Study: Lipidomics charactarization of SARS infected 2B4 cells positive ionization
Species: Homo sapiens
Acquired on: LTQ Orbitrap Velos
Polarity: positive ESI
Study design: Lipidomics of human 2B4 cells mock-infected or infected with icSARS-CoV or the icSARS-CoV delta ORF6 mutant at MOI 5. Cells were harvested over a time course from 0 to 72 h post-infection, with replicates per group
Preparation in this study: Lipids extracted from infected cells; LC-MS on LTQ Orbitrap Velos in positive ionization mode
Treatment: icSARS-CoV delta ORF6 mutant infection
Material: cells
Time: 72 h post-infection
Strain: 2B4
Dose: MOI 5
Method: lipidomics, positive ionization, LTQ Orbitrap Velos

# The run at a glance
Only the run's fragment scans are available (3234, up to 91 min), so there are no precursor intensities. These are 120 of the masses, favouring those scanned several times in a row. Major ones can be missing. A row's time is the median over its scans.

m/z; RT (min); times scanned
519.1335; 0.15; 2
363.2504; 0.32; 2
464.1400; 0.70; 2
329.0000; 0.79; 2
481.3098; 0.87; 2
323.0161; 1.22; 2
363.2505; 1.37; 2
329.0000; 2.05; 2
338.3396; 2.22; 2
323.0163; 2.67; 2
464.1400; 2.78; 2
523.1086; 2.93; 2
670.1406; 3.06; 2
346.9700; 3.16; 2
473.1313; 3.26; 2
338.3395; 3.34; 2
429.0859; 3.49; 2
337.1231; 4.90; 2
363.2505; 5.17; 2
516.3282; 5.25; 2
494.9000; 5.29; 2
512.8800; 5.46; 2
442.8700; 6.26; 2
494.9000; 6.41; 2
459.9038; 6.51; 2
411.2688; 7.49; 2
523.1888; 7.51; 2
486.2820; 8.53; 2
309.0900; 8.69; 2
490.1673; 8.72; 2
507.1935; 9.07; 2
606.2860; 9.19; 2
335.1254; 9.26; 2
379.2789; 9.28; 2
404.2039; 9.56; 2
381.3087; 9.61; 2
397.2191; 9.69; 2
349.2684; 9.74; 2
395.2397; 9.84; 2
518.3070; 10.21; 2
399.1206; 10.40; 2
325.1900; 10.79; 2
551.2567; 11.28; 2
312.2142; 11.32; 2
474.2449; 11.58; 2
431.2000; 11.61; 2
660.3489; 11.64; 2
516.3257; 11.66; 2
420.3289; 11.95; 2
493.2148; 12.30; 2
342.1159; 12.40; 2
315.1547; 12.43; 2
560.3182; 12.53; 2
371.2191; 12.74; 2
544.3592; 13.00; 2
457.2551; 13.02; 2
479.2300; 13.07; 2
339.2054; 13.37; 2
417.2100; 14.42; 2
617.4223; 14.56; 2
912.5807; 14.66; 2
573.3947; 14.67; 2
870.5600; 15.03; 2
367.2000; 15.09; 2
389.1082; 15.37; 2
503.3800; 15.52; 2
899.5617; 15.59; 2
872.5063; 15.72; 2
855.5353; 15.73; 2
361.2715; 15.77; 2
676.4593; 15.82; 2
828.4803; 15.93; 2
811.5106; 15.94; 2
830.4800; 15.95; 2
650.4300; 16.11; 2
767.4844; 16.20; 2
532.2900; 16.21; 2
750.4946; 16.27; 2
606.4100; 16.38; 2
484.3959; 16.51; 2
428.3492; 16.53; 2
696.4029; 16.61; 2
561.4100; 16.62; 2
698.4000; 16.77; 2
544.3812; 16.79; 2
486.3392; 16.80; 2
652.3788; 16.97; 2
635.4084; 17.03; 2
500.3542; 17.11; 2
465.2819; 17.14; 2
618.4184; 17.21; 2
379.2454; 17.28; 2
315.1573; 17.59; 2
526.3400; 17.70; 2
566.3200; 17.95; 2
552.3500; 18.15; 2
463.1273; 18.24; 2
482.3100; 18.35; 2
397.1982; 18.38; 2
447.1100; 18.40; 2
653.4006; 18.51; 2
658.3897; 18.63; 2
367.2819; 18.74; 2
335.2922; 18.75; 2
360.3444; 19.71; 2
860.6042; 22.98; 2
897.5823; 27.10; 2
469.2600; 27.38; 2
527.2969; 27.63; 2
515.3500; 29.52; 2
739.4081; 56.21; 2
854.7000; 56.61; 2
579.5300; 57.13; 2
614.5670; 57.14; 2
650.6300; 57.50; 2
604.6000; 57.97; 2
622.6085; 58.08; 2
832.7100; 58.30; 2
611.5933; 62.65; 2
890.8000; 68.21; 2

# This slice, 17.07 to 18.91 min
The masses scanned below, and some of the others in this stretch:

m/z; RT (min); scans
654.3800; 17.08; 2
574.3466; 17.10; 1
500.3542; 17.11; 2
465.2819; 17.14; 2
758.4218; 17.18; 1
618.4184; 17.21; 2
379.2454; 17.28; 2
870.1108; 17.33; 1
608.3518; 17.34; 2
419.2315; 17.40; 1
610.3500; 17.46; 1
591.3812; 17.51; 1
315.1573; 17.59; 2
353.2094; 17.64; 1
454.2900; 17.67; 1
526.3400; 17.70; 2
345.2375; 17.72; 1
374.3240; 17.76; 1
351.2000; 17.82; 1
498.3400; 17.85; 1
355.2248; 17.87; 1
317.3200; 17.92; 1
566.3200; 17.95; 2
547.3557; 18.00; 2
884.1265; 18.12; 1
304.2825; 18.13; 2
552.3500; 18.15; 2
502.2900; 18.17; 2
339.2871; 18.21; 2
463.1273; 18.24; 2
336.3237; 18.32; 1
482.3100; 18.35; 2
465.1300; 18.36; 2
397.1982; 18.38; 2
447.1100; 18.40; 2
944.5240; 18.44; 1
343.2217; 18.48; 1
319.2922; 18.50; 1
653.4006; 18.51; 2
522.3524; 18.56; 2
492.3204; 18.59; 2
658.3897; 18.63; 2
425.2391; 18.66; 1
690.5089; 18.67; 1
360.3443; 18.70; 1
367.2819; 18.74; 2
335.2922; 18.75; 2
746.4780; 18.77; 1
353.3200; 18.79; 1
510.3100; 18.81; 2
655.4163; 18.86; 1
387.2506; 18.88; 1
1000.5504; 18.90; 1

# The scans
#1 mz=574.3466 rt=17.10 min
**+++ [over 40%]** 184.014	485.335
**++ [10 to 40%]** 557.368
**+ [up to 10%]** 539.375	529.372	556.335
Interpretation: Formula candidates: C29H53NO8P+, score 0.72. If right, neutral C29H52NO8P, [M+H]+. Assuming C29H53NO8P+: assigned ions: 556.335 C29H51NO7P+, 485.335 C27H50O5P+, 184.014 C7H7NO3P+.

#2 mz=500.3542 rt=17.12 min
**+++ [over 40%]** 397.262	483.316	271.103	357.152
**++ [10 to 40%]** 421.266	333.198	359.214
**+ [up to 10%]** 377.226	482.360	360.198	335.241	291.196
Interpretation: Ion formula C27H50NO7+; adduct and structure open. This scan alone may not settle the call.

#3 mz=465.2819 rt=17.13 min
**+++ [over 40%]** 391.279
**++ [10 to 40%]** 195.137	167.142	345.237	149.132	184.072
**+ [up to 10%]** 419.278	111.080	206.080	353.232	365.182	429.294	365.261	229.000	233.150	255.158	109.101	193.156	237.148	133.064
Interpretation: Formula candidates: C27H37N4O3+, score 0.10. Mass differences fit C2H2O3 to 391.279.

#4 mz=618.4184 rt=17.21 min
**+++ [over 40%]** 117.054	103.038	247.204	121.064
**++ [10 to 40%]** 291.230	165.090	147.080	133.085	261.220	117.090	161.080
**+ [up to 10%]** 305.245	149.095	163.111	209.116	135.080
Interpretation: Tentatively CCCCCCCCCc1ccc(OCCOCCOCCOCCOCCOCCOCCOCC(=O)OC)cc1 or a related isomer (C32H56O10, [M+NH4]+). (p = 0.52).
Annotated peaks:
  103.038 = C4H7O3+
  117.054 = C5H9O3+
  117.090 = C6H13O2+
  121.064 = C8H9O+
  133.085 = C6H13O3+
  135.080 = C9H11O+
  147.080 = C10H11O+
  149.095 = C10H13O+
  161.080 = C7H13O4+
  163.111 = C11H15O+
  165.090 = C10H13O2+
  209.116 = C12H17O3+
  247.204 = C17H27O+
  261.220 = C18H29O+
  291.230 = C19H31O2+
  305.245 = C20H33O2+
Ranked candidates for C32H56O10 [M+NH4]+:
  CCCCCCCCCc1ccc(OCCOCCOCCOCCOCCOCCOCCOCC(=O)OC)cc1, p=0.35
  CCCCCCCCCc1ccc(OCCOCCOCCOCCOCCOCCOCCOCCC(=O)O)cc1, p=0.23
  none of these, p=0.42

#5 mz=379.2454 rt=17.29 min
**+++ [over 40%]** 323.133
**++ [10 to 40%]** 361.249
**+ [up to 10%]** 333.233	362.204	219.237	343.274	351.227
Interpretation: Ion formula probably C22H35O5+. This scan alone may not settle the call. Much of the strong signal is not assigned to this ion.

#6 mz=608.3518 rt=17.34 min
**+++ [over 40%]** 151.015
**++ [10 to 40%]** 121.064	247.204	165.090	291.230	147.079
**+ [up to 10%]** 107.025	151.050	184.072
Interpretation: Formula candidates: C29H55NO10P+, score 0.14.

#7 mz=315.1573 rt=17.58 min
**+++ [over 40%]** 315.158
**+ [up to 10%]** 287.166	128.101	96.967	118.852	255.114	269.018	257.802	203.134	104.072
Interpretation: Ion formula probably C19H23O4+. This scan alone may not settle the call.

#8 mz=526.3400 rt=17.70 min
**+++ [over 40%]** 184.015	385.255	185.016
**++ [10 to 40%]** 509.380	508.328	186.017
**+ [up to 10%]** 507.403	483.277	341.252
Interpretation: Mass differences fit H2O to 508.328.

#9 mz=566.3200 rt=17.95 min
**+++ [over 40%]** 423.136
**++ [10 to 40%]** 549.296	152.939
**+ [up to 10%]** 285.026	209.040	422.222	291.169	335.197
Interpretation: Formula candidates: C32H44N3O6+, score 0.35. Mass differences fit NH3 to 549.296.

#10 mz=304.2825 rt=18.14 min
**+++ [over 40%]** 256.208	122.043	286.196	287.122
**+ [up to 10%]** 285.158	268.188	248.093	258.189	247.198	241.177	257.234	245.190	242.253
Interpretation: Ion formula C17H38NO3+; adduct and structure open. This scan alone may not settle the call. Much of the strong signal is not assigned to this ion.

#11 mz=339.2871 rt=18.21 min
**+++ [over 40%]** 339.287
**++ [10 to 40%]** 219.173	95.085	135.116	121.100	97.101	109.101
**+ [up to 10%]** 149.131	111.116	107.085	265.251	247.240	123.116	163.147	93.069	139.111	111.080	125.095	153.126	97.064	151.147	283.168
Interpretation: Ion formula C21H39O3+; adduct and structure open. (p = 1.00).
Annotated peaks:
  93.069 = C7H9+
  95.085 = C7H11+
  97.064 = C6H9O+
  97.101 = C7H13+
  107.085 = C8H11+
  109.101 = C8H13+
  111.080 = C7H11O+
  111.116 = C8H15+
  121.100 = C9H13+
  123.116 = C9H15+
  125.095 = C8H13O+
  135.116 = C10H15+
  139.111 = C9H15O+
  149.131 = C11H17+ (loss of C10H22O3)
  151.147 = C11H19+ (loss of C10H20O3)
  153.126 = C10H17O+ (loss of C11H22O2)
  163.147 = C12H19+ (loss of C9H20O3)
  247.240 = C18H31+ (loss of C3H8O3)
  265.251 = C18H33O+ (loss of C3H6O2)
  339.287 = C21H39O3+ (precursor)

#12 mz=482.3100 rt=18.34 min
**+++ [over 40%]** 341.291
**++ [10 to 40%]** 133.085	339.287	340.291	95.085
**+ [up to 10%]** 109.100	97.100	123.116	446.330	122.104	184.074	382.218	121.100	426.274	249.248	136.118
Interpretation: Mass differences fit C2H8NO4P to 341.291. Low-mass fragments fit 97.100 C7H13+.

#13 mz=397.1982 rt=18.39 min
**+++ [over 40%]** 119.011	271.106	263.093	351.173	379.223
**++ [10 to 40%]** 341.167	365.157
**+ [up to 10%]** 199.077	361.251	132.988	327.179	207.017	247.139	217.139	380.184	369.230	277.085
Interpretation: Ion formula C24H29O5+; adduct and structure open. This scan alone may not settle the call. Much of the strong signal is not assigned to this ion.

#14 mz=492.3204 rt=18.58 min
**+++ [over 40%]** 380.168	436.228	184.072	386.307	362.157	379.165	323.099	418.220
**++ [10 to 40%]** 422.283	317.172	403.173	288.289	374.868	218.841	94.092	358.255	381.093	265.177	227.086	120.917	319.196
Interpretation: Ion formula probably C28H47NO4P+. Another ion of the same compound would help confirm this.

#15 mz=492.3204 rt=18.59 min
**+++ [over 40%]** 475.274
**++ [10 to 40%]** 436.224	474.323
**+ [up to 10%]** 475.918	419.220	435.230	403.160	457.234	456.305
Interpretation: Ion formula probably C28H47NO4P+. Another ion of the same compound would help confirm this. Much of the strong signal is not assigned to this ion.

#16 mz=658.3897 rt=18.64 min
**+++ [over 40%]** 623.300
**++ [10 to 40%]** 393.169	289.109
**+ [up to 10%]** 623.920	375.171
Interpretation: Ion formula C37H56NO9+; adduct and structure open. This scan alone may not settle the call. Much of the strong signal is not assigned to this ion.

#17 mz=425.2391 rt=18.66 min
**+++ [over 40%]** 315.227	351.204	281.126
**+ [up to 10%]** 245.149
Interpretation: Formula candidates: C25H33N2O4+, score 0.13.

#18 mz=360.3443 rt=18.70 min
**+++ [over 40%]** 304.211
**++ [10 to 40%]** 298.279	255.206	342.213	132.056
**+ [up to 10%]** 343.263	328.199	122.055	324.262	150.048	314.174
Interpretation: Ion formula probably C21H46NO3+. This scan alone may not settle the call.

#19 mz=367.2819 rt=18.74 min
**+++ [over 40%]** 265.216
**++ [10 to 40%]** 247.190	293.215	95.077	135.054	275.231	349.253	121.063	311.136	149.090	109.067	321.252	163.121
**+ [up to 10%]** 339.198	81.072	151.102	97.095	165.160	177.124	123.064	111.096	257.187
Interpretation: Ion formula probably C22H39O4+. This scan alone may not settle the call.

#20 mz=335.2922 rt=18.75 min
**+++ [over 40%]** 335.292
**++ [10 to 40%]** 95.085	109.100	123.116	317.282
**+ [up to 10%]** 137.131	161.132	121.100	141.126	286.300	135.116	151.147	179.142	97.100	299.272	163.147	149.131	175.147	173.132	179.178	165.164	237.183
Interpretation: C22H39O2+; most likely C22H38O2 as [M+H]+. No structure assigned. (p = 0.85).
Annotated peaks:
  95.085 = C7H11+
  97.100 = C7H13+
  109.100 = C8H13+
  121.100 = C9H13+
  123.116 = C9H15+
  135.116 = C10H15+
  137.131 = C10H17+ (loss of C12H22O2)
  141.126 = C9H17O+ (loss of C13H22O)
  149.131 = C11H17+ (loss of C11H22O2)
  151.147 = C11H19+ (loss of C11H20O2)
  161.132 = C12H17+ (loss of C10H22O2)
  163.147 = C12H19+ (loss of C10H20O2)
  165.164 = C12H21+ (loss of C10H18O2)
  173.132 = C13H17+
  175.147 = C13H19+ (loss of C9H20O2)
  179.142 = C12H19O+ (loss of C10H20O)
  179.178 = C13H23+ (loss of C9H16O2)
  237.183 = C15H25O2+ (loss of C7H14)
  299.272 = C22H35+ (loss of 2 H2O)
  317.282 = C22H37O+ (loss of H2O)
  335.292 = C22H39O2+ (precursor)

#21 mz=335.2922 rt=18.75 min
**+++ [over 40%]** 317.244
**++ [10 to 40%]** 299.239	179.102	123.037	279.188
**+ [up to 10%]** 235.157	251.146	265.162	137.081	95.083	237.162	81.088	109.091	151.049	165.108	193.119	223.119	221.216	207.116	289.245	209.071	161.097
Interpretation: Ion formula C22H39O2+; adduct and structure open. This scan alone may not settle the call. Much of the strong signal is not assigned to this ion.

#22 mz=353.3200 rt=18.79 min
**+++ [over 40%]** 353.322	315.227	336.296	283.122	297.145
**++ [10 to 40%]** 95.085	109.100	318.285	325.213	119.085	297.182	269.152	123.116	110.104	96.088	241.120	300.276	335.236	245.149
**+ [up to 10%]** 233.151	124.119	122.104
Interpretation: Mass differences fit NH3 to 336.296, H2O + NH3 to 318.285.

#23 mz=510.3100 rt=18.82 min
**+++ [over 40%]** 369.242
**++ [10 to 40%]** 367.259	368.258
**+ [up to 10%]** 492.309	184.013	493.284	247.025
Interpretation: Formula candidates: C26H44N3O7+, score 0.18.

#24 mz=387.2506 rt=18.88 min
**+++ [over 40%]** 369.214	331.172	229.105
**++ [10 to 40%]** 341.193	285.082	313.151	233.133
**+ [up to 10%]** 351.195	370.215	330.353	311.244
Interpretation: Ion formula probably C24H35O4+. This scan alone may not settle the call. Much of the strong signal is not assigned to this ion.

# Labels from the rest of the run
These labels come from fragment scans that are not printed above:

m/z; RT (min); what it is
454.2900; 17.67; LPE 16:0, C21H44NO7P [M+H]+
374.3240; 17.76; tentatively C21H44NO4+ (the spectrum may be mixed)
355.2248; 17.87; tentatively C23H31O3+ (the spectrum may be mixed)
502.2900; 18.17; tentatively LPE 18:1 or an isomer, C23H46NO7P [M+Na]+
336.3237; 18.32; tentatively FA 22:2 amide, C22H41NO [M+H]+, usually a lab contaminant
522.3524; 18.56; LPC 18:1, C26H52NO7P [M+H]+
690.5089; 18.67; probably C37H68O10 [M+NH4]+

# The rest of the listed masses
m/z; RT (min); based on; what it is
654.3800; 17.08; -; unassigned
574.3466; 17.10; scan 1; unassigned
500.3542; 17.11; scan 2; probably C27H50NO7+, in a PEG-type series, so probably a contaminant
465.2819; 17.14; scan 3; unassigned
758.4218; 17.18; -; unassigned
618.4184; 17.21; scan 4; tentatively CCCCCCCCCc1ccc(OCCOCCOCCOCCOCCOCCOCCOCC(=O)OC)cc1 or an isomer, C32H56O10 [M+NH4]+, usually a lab contaminant
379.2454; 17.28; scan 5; tentatively C22H35O5+ (the spectrum may be mixed)
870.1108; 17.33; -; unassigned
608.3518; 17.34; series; likely an ethoxylated polymer, in a series with steps of C2H4O
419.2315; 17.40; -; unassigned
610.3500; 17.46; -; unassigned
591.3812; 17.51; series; likely an ethoxylated polymer, in a series with steps of C2H4O
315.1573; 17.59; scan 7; tentatively C19H23O4+
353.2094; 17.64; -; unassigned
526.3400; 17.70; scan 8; unassigned
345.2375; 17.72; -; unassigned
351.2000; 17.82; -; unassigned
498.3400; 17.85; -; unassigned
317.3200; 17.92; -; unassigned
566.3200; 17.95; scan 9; unassigned
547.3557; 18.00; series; likely an ethoxylated polymer, in a series with steps of C2H4O
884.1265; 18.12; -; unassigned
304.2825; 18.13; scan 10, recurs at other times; probably C17H38NO3+ (the spectrum may be mixed) (perhaps background, or a peak's tail)
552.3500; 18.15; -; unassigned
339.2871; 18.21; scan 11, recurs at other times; C21H39O3+ (perhaps background, or a peak's tail)
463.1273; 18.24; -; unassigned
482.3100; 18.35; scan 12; unassigned
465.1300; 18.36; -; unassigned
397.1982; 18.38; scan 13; probably C24H29O5+ (the spectrum may be mixed)
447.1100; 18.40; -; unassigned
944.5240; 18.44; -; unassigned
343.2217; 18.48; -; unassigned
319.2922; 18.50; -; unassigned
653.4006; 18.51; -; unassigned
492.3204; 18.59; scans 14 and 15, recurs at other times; tentatively C28H47NO4P+ (perhaps background, or a peak's tail)
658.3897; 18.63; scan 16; probably C37H56NO9+ (the spectrum may be mixed)
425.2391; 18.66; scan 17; unassigned
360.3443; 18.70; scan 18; tentatively C21H46NO3+
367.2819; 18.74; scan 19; tentatively C22H39O4+
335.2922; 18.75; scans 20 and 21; probably C22H38O2 [M+H]+
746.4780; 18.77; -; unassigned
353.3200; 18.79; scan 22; unassigned
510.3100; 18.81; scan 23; unassigned
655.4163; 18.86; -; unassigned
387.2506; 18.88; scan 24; tentatively C24H35O4+ (the spectrum may be mixed)
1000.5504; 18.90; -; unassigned